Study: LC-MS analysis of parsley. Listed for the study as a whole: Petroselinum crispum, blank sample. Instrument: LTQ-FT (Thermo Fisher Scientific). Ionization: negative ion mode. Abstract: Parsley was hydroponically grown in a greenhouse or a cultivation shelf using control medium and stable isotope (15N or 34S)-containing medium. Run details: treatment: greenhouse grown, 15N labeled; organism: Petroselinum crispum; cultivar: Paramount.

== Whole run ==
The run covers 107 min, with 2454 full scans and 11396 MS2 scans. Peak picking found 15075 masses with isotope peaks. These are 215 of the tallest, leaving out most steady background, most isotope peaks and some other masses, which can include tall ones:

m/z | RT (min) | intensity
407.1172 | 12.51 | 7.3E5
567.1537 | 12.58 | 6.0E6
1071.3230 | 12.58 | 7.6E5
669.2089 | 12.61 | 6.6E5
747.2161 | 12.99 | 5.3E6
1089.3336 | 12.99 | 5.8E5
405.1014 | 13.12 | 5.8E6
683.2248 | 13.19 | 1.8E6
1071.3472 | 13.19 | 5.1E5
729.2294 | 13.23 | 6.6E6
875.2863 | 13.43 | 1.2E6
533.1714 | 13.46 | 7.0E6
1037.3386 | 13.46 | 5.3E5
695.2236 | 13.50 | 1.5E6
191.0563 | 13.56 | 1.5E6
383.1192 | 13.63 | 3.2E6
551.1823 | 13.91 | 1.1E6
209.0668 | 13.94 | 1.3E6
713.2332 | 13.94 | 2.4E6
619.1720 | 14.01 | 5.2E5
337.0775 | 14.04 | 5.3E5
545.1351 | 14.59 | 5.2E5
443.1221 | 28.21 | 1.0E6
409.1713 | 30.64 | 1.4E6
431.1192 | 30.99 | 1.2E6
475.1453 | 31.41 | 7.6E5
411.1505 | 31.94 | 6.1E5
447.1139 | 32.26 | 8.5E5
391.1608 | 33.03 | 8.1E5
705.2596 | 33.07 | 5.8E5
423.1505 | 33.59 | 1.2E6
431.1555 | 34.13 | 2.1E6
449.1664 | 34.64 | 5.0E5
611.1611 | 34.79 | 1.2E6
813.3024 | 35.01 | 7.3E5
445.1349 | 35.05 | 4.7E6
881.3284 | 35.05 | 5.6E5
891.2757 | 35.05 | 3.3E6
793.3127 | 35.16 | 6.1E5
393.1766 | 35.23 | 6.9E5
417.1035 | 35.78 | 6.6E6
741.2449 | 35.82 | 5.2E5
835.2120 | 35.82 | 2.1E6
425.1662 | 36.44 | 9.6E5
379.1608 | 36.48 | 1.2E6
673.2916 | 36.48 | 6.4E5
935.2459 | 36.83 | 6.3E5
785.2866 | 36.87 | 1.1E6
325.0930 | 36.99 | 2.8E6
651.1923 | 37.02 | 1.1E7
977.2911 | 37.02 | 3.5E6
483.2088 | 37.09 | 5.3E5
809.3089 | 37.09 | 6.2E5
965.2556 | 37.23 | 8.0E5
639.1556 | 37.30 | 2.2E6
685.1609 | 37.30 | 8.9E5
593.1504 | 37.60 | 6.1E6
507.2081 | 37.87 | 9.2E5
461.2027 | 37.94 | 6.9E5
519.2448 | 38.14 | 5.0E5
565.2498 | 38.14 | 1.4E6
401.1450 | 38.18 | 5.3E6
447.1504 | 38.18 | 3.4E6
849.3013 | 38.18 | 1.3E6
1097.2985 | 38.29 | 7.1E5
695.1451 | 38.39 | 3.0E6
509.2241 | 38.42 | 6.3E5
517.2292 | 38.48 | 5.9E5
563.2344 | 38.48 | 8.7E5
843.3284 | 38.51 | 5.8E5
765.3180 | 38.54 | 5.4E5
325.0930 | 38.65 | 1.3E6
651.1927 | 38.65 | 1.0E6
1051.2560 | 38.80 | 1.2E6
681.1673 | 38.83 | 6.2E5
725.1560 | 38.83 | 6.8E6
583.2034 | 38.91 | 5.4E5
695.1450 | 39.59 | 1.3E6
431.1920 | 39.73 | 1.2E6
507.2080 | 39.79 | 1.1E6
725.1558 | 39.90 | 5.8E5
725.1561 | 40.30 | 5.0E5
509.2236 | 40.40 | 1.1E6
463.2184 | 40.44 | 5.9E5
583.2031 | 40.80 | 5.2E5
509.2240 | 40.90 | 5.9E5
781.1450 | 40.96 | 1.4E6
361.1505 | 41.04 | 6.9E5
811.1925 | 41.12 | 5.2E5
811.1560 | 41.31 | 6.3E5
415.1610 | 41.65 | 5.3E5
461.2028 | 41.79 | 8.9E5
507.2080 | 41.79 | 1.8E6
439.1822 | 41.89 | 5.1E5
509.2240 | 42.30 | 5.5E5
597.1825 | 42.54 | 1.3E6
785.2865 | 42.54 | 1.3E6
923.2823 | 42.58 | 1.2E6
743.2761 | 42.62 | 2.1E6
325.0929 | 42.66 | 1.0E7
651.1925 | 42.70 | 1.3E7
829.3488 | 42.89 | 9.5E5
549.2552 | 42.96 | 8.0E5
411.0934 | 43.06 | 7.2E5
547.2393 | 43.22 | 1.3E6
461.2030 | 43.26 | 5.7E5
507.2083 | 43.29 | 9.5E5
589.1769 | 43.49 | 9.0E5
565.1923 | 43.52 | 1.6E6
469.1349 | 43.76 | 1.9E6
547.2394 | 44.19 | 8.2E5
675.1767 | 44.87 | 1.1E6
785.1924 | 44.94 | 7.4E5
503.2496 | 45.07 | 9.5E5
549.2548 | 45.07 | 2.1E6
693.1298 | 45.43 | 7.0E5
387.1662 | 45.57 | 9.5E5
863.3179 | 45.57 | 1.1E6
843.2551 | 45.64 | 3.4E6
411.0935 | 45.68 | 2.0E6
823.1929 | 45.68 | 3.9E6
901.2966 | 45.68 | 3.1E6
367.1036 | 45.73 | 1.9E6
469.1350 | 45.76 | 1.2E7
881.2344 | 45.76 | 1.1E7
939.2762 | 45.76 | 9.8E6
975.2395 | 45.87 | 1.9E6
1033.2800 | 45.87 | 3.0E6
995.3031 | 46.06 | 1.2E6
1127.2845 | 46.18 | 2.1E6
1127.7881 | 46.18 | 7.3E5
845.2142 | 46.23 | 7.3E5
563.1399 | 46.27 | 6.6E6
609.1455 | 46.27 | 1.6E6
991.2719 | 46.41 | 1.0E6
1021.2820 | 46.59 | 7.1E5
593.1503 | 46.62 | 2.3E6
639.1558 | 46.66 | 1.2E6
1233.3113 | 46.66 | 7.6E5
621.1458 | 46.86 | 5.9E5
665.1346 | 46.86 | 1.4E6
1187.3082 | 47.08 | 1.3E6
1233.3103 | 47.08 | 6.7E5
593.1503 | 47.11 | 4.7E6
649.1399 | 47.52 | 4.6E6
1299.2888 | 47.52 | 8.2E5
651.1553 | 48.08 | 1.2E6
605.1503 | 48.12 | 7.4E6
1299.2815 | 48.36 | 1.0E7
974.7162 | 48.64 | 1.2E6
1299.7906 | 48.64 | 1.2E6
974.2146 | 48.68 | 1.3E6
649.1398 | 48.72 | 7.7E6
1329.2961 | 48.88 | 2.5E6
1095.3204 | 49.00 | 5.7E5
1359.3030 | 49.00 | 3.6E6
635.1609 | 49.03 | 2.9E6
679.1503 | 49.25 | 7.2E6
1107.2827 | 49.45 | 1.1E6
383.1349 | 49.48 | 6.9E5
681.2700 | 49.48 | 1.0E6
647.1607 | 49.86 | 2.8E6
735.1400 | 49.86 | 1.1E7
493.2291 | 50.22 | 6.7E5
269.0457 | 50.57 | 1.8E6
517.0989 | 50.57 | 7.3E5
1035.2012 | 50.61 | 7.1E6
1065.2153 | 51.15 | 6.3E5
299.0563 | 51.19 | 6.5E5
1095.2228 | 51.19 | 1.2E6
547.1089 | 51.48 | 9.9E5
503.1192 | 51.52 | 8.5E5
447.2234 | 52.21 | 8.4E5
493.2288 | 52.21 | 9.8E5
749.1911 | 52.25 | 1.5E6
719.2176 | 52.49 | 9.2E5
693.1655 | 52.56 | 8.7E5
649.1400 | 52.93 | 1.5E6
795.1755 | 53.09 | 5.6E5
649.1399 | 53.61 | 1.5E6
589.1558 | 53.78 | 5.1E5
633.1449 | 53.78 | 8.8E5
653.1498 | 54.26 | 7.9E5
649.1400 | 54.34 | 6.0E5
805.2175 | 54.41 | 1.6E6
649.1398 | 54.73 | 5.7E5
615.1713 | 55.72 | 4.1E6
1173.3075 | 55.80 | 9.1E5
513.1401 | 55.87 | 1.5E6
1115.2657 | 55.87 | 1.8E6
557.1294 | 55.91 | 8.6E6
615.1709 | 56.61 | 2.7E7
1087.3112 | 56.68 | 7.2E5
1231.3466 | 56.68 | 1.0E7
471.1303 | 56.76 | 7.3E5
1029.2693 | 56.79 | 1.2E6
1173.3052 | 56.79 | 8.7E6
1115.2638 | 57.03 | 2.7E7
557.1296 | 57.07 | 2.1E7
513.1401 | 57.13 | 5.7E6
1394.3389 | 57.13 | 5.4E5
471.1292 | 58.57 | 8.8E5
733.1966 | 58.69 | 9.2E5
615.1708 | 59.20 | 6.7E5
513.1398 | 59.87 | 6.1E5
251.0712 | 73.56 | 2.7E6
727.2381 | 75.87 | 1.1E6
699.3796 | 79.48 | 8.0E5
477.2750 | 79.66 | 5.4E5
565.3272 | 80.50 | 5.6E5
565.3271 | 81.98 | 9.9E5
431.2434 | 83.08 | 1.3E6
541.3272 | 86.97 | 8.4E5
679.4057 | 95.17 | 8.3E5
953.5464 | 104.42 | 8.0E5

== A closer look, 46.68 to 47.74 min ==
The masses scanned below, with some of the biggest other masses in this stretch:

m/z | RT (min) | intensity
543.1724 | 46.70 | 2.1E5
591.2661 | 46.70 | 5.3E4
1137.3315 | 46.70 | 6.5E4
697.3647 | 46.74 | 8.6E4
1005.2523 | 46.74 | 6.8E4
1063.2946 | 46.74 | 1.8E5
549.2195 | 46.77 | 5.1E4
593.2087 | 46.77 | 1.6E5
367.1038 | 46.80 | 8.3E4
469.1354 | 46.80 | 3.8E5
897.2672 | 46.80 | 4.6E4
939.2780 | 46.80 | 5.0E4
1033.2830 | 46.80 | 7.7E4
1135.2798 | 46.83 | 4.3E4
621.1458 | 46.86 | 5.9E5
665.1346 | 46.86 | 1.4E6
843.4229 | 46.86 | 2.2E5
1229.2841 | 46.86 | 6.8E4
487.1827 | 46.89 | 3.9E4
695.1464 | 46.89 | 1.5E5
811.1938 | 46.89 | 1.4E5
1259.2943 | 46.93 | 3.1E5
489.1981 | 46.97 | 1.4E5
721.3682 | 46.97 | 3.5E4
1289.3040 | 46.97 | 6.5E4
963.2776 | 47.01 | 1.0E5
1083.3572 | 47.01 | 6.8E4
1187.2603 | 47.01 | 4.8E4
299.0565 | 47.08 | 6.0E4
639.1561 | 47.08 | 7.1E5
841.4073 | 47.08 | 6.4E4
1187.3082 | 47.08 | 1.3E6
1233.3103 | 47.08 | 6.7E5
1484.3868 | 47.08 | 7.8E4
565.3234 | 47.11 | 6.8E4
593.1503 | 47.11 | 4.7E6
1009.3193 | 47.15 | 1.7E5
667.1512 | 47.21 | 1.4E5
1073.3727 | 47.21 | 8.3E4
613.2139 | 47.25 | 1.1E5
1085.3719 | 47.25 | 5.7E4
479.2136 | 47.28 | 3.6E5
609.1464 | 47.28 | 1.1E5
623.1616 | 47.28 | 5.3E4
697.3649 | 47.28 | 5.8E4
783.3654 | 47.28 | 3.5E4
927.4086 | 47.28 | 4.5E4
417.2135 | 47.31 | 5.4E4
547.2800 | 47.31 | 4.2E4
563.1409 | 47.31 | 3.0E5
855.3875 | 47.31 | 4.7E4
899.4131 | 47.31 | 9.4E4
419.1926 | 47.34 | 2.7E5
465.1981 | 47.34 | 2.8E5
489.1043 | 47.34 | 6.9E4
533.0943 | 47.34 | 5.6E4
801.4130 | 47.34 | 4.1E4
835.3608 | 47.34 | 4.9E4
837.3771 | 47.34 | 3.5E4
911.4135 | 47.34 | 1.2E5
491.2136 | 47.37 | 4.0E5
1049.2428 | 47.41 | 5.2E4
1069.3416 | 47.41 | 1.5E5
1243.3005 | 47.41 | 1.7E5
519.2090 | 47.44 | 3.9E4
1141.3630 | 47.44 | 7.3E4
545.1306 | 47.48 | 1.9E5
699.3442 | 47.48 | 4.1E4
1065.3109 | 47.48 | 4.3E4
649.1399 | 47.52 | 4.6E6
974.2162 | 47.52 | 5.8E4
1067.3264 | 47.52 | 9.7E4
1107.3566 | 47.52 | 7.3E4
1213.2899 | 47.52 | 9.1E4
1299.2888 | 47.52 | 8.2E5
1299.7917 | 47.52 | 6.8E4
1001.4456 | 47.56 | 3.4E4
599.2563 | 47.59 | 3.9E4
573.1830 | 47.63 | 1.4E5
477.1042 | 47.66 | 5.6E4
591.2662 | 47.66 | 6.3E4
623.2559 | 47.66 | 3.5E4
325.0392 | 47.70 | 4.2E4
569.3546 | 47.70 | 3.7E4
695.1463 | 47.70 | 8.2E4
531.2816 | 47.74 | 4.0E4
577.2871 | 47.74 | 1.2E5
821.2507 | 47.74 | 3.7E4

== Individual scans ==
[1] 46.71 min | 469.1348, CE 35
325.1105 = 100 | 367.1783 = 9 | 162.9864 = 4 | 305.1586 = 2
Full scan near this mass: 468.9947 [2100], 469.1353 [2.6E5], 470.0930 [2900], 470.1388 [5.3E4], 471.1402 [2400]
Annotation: Best ion formula, uncertain: C21H25O12-. This scan alone may not settle the call.

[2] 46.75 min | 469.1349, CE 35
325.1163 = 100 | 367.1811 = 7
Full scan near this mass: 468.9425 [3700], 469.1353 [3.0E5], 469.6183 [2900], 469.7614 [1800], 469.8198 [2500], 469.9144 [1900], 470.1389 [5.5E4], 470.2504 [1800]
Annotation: Best ion formula, uncertain: C21H25O12-. This scan alone may not settle the call.

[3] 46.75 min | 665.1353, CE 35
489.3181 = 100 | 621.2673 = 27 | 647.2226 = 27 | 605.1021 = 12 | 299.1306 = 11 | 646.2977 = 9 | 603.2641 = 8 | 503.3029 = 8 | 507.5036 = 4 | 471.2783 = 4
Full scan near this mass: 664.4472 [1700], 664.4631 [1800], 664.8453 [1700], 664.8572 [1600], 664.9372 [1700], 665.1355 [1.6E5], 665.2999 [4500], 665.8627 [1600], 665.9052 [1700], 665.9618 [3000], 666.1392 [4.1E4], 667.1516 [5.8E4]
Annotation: Best ion formula, uncertain: C29H29O18-. This scan alone may not settle the call. Some main peaks are unassigned, so the spectrum may be mixed.

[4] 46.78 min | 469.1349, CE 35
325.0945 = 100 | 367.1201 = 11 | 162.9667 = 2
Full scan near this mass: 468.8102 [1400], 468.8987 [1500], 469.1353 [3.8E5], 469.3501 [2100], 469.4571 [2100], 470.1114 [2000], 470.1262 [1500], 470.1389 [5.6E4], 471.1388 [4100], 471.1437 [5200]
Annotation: Best ion formula, uncertain: C21H25O12-. This scan alone may not settle the call.

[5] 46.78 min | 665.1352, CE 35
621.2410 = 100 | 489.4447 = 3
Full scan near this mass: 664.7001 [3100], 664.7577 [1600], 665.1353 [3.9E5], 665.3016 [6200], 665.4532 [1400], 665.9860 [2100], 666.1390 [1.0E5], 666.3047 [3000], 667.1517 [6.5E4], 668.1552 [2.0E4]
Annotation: Best ion formula, uncertain: C29H29O18-. This scan alone may not settle the call. Some main peaks are unassigned, so the spectrum may be mixed.

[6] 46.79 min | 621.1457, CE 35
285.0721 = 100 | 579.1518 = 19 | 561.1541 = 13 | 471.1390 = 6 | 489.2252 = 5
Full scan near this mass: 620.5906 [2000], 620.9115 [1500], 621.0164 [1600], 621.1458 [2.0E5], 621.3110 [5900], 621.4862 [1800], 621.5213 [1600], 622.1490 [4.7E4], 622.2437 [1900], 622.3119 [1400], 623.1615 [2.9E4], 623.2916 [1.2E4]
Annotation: Best ion formula, uncertain: C28H29O16-.

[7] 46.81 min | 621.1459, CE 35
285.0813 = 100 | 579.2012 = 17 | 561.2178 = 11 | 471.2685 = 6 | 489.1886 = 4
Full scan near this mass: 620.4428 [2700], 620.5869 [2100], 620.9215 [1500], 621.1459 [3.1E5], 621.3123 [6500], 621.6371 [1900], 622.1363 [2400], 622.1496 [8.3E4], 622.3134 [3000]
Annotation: Best ion formula, uncertain: C28H29O16-. This scan alone may not settle the call.

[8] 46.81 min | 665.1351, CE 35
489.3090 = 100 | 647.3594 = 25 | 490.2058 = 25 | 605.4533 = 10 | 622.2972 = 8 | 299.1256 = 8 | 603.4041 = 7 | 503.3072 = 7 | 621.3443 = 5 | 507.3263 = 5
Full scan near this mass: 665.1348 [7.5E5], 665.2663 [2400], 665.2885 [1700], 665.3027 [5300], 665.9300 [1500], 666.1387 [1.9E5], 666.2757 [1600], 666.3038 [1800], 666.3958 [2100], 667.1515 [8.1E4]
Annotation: Best ion formula, uncertain: C29H29O18-. This scan alone may not settle the call. Some main peaks are unassigned, so the spectrum may be mixed.

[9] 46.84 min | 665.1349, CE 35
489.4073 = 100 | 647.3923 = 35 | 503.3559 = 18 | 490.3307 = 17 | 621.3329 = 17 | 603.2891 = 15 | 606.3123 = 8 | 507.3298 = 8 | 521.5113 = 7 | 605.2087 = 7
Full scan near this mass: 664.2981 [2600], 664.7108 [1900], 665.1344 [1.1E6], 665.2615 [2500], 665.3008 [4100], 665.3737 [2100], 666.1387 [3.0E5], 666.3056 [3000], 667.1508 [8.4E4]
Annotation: Best ion formula, uncertain: C29H29O18-. This scan alone may not settle the call. Some main peaks are unassigned, so the spectrum may be mixed.

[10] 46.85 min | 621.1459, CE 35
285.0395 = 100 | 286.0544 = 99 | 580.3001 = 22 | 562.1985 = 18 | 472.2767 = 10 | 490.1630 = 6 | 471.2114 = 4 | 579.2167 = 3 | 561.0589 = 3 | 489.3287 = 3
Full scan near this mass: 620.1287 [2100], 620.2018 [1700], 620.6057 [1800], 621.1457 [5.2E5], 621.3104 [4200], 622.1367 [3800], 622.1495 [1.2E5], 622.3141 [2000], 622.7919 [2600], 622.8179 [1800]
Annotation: Best ion formula, uncertain: C28H29O16-. This scan alone may not settle the call.
Annotated peaks:
285.0395 C15H9O6-

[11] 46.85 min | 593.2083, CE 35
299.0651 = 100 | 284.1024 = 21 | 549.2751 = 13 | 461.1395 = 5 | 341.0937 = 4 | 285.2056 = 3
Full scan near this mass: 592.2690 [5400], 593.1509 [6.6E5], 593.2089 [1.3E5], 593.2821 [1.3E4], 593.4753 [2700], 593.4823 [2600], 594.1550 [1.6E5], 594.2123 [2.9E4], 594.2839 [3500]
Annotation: Tentative formulas, best first: C33H32F3N2O3S-, score 0.32. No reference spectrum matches. The spectrum may be mixed.

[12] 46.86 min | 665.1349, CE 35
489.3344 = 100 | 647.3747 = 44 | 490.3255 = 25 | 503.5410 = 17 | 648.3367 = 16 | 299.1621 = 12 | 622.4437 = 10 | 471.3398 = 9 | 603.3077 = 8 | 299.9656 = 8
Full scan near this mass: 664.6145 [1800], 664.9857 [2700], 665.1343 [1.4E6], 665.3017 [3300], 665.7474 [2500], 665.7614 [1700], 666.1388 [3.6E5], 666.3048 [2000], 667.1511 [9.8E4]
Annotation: Best ion formula, uncertain: C29H29O18-. This scan alone may not settle the call. Some main peaks are unassigned, so the spectrum may be mixed.

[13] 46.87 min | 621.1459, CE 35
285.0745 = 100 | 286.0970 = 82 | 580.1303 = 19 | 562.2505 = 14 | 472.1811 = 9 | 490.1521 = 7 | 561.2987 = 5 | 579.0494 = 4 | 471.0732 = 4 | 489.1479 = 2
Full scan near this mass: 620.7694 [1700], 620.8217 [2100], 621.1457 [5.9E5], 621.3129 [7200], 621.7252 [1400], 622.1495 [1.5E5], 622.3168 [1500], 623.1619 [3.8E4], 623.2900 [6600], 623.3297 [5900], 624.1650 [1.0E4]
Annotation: Best ion formula, uncertain: C28H29O16-. This scan alone may not settle the call. Some main peaks are unassigned, so the spectrum may be mixed.

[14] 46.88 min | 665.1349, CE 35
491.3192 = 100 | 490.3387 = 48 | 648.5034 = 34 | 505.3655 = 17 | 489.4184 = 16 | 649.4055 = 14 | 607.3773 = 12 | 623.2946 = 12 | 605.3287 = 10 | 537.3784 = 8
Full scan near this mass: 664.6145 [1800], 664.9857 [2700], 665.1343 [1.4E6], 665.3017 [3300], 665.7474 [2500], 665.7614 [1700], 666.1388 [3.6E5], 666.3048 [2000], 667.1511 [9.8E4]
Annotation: Best ion formula, uncertain: C29H29O18-. This scan alone may not settle the call. Some main peaks are unassigned, so the spectrum may be mixed.

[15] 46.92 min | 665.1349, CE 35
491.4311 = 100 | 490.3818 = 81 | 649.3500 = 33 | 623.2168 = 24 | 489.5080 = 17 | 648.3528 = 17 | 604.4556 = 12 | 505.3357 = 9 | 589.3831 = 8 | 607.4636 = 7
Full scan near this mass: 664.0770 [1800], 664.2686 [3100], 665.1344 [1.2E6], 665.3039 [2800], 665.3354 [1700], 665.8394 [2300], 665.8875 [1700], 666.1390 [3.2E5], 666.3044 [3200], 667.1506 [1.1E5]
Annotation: Best ion formula, uncertain: C29H29O18-. This scan alone may not settle the call. Some main peaks are unassigned, so the spectrum may be mixed.

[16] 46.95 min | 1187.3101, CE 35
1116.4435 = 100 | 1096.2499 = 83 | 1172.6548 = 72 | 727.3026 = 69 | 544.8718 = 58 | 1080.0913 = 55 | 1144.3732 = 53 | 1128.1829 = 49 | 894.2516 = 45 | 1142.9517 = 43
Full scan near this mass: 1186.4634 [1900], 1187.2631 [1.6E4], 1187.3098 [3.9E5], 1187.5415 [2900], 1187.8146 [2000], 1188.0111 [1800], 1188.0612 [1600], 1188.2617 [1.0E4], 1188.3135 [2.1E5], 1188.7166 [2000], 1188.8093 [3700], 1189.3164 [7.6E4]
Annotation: Best ion formula, uncertain: C54H59O30-. This scan alone may not settle the call. Some main peaks are unassigned, so the spectrum may be mixed.

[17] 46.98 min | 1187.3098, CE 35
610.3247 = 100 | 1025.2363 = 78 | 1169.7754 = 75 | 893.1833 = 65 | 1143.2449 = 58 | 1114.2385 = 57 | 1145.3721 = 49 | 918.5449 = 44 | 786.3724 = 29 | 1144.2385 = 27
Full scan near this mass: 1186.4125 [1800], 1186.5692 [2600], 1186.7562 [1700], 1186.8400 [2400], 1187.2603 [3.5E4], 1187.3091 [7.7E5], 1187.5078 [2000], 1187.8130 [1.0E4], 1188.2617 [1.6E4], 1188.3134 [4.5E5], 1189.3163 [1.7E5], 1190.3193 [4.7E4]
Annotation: Best ion formula, uncertain: C54H59O30-. Some main peaks are unassigned, so the spectrum may be mixed.

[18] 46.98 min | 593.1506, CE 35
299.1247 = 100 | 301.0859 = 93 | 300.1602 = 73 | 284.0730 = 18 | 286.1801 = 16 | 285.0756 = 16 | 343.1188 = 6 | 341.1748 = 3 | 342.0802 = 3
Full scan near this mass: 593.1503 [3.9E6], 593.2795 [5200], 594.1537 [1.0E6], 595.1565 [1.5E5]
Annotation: Best ion formula, uncertain: C27H29O15-. This scan alone may not settle the call.

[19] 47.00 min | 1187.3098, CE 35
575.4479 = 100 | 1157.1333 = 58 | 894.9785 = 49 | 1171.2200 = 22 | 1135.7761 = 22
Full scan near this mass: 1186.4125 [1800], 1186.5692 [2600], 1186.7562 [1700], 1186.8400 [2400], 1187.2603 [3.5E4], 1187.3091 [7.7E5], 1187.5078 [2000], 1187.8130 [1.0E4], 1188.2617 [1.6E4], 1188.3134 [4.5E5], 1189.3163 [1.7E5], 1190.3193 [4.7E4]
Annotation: Best ion formula, uncertain: C54H59O30-. Some main peaks are unassigned, so the spectrum may be mixed.

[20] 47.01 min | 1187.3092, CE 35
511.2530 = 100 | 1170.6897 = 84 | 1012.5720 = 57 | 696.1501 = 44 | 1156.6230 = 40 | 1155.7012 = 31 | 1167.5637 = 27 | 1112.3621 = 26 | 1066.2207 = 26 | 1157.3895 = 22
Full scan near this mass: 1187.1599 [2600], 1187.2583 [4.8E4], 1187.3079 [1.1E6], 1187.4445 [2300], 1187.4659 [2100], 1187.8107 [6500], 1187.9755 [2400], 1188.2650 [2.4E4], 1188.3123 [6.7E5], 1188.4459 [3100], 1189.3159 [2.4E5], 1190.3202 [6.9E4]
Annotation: Best ion formula, uncertain: C54H59O30-. Some main peaks are unassigned, so the spectrum may be mixed.

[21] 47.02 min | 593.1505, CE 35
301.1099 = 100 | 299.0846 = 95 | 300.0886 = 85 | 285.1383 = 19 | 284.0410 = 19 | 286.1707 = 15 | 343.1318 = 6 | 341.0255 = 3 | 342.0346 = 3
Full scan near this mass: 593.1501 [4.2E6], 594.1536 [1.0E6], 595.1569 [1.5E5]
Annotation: The ion is C27H29O15-. This scan alone may not settle the call.

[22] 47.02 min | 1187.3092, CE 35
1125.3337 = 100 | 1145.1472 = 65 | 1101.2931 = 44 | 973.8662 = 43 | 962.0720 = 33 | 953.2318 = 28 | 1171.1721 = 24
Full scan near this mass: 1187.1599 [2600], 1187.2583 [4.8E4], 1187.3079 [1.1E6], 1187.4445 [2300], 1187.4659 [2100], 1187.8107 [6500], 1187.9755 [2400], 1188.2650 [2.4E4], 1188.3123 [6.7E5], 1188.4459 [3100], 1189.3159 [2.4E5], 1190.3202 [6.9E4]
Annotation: Best ion formula, uncertain: C54H59O30-. This scan alone may not settle the call. Some main peaks are unassigned, so the spectrum may be mixed.

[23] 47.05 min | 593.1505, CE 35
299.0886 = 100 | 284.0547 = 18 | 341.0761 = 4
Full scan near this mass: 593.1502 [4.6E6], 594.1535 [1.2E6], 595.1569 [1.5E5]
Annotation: The ion is C27H29O15-. This scan alone may not settle the call.

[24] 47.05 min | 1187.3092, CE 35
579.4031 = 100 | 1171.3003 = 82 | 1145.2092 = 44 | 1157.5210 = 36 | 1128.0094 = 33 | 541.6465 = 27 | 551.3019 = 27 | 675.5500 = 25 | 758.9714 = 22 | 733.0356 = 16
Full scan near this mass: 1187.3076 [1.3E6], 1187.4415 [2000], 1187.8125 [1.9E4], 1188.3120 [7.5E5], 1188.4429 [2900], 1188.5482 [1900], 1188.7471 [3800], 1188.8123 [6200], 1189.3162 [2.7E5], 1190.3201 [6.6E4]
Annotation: Best ion formula, uncertain: C54H59O30-. Some main peaks are unassigned, so the spectrum may be mixed.

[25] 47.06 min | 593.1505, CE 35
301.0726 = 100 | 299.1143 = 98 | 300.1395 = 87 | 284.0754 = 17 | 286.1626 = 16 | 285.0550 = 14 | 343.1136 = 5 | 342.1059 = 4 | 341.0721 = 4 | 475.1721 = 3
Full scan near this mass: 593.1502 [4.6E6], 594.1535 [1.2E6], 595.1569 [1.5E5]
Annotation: Best ion formula, uncertain: C27H29O15-.
Annotated peaks:
301.0726 C16H13O6-
299.1143 C14H19O7-

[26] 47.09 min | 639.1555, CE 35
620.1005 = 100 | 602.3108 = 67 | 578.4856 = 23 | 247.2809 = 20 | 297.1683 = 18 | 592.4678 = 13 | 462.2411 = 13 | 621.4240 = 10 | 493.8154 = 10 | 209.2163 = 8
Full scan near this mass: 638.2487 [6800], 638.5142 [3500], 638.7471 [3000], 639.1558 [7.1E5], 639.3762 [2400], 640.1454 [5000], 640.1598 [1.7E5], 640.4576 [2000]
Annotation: Best ion formula, uncertain: C28H31O17-. This scan alone may not settle the call. Some main peaks are unassigned, so the spectrum may be mixed.

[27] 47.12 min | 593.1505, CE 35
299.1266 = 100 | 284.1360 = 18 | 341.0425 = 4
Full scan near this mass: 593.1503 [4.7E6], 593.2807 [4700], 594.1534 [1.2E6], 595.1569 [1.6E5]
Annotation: Best ion formula, uncertain: C27H29O15-. This scan alone may not settle the call.

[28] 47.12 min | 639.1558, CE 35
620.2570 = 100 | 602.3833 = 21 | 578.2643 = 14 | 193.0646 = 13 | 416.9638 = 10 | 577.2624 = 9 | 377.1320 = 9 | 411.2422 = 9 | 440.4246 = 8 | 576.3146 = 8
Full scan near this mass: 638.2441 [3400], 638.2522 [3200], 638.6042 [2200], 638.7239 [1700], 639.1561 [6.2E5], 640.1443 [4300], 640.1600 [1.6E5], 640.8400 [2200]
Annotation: Best ion formula, uncertain: C28H31O17-. Some main peaks are unassigned, so the spectrum may be mixed.

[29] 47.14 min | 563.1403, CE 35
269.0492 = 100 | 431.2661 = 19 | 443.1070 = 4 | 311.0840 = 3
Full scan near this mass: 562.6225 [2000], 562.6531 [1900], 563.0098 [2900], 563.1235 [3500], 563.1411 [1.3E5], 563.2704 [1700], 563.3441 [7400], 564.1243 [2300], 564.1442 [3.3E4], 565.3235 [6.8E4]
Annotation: Best ion formula, uncertain: C26H27O14-. This scan alone may not settle the call.

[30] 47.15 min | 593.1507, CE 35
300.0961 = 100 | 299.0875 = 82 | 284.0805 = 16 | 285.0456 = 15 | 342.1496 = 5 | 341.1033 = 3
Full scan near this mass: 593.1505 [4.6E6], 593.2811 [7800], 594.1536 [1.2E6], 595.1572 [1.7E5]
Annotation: The ion is C27H29O15-. This scan alone may not settle the call.

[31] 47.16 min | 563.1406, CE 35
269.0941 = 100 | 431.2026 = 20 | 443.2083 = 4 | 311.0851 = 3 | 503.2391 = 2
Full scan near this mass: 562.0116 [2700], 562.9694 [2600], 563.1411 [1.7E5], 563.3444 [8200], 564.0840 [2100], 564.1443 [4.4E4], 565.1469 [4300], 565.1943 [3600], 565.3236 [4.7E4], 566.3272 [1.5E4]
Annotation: The ion is C26H27O14-. This scan alone may not settle the call. Some main peaks are unassigned, so the spectrum may be mixed.

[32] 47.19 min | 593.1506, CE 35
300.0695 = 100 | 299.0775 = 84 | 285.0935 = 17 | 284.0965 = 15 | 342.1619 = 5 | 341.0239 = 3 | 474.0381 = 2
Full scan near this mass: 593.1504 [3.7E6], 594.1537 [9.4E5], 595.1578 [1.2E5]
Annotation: Best ion formula, uncertain: C27H29O15-. This scan alone may not settle the call.
Annotated peaks:
299.0775 C13H15O8-

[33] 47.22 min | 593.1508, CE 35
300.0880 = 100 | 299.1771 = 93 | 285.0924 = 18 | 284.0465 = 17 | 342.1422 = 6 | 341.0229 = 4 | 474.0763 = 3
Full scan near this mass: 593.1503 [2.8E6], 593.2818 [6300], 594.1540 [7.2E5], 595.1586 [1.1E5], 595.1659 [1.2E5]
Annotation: Best ion formula, uncertain: C27H29O15-. This scan alone may not settle the call.

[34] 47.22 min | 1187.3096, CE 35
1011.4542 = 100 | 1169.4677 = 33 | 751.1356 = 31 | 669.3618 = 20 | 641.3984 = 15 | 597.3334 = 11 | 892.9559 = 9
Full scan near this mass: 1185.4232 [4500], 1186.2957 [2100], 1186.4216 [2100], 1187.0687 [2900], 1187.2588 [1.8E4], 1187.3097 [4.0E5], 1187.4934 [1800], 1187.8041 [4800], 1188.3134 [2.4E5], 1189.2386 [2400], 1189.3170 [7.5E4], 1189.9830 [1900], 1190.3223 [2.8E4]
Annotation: Best ion formula, uncertain: C54H59O30-. Some main peaks are unassigned, so the spectrum may be mixed.

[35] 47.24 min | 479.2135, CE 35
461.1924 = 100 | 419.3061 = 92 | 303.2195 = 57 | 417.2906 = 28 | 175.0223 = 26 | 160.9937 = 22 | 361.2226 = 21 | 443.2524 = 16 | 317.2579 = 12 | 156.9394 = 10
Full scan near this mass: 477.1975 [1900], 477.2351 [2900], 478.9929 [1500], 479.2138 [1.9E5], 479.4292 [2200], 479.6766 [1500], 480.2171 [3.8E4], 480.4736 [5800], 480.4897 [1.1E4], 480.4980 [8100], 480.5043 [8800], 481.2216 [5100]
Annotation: Best ion formula, uncertain: C21H35O12-. Some main peaks are unassigned, so the spectrum may be mixed.

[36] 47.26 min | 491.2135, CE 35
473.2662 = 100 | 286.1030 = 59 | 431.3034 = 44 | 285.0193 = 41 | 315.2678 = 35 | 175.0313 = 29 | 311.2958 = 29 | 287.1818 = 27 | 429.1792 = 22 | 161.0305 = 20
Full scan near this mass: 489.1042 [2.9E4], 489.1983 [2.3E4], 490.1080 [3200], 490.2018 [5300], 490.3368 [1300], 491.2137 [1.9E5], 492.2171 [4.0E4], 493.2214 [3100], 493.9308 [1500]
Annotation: Best ion formula, uncertain: C22H35O12-. This scan alone may not settle the call. Some main peaks are unassigned, so the spectrum may be mixed.

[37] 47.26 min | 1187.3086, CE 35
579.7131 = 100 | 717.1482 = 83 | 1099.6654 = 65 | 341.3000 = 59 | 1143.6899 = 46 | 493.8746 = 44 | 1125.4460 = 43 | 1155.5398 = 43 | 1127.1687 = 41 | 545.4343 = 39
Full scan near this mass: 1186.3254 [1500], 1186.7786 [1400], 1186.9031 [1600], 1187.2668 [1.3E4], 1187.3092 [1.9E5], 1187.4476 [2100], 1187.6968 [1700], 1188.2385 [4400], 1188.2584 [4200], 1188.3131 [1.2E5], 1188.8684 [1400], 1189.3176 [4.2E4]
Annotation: Best ion formula, uncertain: C54H59O30-. Some main peaks are unassigned, so the spectrum may be mixed.

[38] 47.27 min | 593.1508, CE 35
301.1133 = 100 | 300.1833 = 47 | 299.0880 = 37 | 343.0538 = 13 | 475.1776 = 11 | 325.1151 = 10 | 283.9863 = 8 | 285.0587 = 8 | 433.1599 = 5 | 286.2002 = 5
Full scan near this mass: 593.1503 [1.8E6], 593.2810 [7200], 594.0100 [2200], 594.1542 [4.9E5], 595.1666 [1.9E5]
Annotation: Best ion formula, uncertain: C27H29O15-.

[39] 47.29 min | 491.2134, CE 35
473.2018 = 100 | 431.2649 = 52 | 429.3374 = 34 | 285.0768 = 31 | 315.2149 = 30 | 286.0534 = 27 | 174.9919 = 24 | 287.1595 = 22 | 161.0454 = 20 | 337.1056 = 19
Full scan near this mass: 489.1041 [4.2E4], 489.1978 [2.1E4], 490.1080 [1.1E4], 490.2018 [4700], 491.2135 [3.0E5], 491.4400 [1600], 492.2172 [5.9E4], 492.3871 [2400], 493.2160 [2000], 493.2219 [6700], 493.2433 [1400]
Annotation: Best ion formula, uncertain: C22H35O12-. This scan alone may not settle the call. Some main peaks are unassigned, so the spectrum may be mixed.

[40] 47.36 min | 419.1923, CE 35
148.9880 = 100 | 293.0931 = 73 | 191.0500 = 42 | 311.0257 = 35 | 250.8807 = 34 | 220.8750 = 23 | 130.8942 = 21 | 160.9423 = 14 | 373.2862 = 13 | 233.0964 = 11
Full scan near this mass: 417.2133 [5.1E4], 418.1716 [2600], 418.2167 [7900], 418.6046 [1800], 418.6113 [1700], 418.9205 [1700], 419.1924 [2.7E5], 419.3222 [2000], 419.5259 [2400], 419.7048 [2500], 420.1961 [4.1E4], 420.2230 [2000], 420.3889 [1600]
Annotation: Comes out with scan 35, and the two masses fit one molecule, C19H32O10, as [M+CH3COO]- there and [M-H]- here. So this ion is probably C19H31O10-.

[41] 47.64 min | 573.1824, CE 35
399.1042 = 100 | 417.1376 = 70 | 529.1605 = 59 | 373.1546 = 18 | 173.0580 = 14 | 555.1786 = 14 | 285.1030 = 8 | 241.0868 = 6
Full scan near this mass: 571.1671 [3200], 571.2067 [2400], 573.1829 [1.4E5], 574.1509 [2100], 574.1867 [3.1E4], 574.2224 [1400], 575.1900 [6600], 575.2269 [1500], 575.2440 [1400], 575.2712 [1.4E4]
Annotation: No confident formula. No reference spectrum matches.

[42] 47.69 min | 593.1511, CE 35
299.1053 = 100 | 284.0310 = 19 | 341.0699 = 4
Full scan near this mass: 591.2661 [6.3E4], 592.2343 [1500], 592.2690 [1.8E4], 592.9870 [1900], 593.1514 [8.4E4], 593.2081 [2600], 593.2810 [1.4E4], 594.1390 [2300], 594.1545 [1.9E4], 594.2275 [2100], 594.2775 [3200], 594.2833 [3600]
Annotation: Best ion formula, uncertain: C27H29O15-. This scan alone may not settle the call.

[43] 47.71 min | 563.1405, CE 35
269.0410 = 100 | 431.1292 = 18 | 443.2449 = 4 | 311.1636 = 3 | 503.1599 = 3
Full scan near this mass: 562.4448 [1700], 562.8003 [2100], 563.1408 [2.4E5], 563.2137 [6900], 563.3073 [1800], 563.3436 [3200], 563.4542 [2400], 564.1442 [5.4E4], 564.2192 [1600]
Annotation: Best ion formula, uncertain: C26H27O14-. Another ion of the same compound would help confirm this.

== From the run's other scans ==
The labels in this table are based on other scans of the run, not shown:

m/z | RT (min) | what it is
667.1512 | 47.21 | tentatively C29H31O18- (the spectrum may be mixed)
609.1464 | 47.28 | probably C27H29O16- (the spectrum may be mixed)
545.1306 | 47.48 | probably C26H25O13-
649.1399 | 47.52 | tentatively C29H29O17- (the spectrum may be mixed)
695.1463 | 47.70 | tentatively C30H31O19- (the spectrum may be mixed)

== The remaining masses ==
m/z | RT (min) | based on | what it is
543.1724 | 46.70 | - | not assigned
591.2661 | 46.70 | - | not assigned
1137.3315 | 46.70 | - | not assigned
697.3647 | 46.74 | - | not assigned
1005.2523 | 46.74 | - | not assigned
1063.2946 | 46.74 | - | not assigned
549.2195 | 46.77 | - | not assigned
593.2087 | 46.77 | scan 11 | not assigned
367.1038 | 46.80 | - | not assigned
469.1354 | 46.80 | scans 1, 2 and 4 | tentatively C21H25O12-
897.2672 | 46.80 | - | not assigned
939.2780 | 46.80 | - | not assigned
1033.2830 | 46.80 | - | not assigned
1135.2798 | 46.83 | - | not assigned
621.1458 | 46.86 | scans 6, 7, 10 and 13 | tentatively C28H29O16-
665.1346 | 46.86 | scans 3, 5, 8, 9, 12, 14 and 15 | tentatively C29H29O18- (the spectrum may be mixed)
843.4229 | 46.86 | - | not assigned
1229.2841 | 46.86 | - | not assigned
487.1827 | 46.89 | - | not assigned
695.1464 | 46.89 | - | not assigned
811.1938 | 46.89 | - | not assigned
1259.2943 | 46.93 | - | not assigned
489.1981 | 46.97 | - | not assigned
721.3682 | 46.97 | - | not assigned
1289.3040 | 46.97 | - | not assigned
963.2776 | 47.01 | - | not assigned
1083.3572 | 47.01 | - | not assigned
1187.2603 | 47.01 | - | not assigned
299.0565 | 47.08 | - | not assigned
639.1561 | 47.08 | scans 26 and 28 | tentatively C28H31O17- (the spectrum may be mixed)
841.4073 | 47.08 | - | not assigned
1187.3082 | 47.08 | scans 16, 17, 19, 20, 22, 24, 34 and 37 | tentatively C54H59O30- (the spectrum may be mixed)
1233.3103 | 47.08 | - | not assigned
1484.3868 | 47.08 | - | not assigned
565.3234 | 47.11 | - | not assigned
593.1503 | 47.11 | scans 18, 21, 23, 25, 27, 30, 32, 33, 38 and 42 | tentatively C27H29O15-
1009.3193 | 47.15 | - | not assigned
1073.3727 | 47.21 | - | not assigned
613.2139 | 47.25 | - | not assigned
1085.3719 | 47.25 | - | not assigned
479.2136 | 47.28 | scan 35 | tentatively C21H35O12- (the spectrum may be mixed), which with 419.1926 and 465.1981 fits [M+CH3COO]- of C19H32O10
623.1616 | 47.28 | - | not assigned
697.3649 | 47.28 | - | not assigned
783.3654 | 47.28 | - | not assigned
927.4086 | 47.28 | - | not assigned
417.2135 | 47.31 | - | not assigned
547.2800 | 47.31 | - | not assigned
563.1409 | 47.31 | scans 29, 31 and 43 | tentatively C26H27O14-
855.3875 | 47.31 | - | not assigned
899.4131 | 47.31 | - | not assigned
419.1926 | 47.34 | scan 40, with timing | probably [M-H]- of the molecule that gives 479.2136 (tentatively C19H32O10)
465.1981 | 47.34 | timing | probably [M+HCOO]- of the molecule that gives 479.2136 (tentatively C19H32O10)
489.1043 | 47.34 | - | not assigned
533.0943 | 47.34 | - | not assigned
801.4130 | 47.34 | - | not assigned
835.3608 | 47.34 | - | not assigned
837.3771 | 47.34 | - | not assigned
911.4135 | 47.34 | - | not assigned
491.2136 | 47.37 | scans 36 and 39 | tentatively C22H35O12- (the spectrum may be mixed)
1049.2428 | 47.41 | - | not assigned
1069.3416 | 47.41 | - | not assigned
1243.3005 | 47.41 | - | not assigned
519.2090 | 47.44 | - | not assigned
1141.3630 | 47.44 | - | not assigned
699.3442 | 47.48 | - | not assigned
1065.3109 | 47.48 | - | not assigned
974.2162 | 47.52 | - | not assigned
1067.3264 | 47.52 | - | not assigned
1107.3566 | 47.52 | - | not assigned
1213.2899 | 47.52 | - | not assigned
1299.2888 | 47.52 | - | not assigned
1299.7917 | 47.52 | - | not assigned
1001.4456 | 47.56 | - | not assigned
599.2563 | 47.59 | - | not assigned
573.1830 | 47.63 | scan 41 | not assigned
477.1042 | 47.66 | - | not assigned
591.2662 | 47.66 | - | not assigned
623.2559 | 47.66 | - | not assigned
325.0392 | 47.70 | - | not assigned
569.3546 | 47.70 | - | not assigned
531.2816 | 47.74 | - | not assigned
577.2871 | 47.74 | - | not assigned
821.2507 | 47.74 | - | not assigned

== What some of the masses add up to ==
- At 47.28 min, 3 masses probably come from one molecule, C19H32O10: 479.2136 [M+CH3COO]-, 419.1926 [M-H]- and 465.1981 [M+HCOO]-.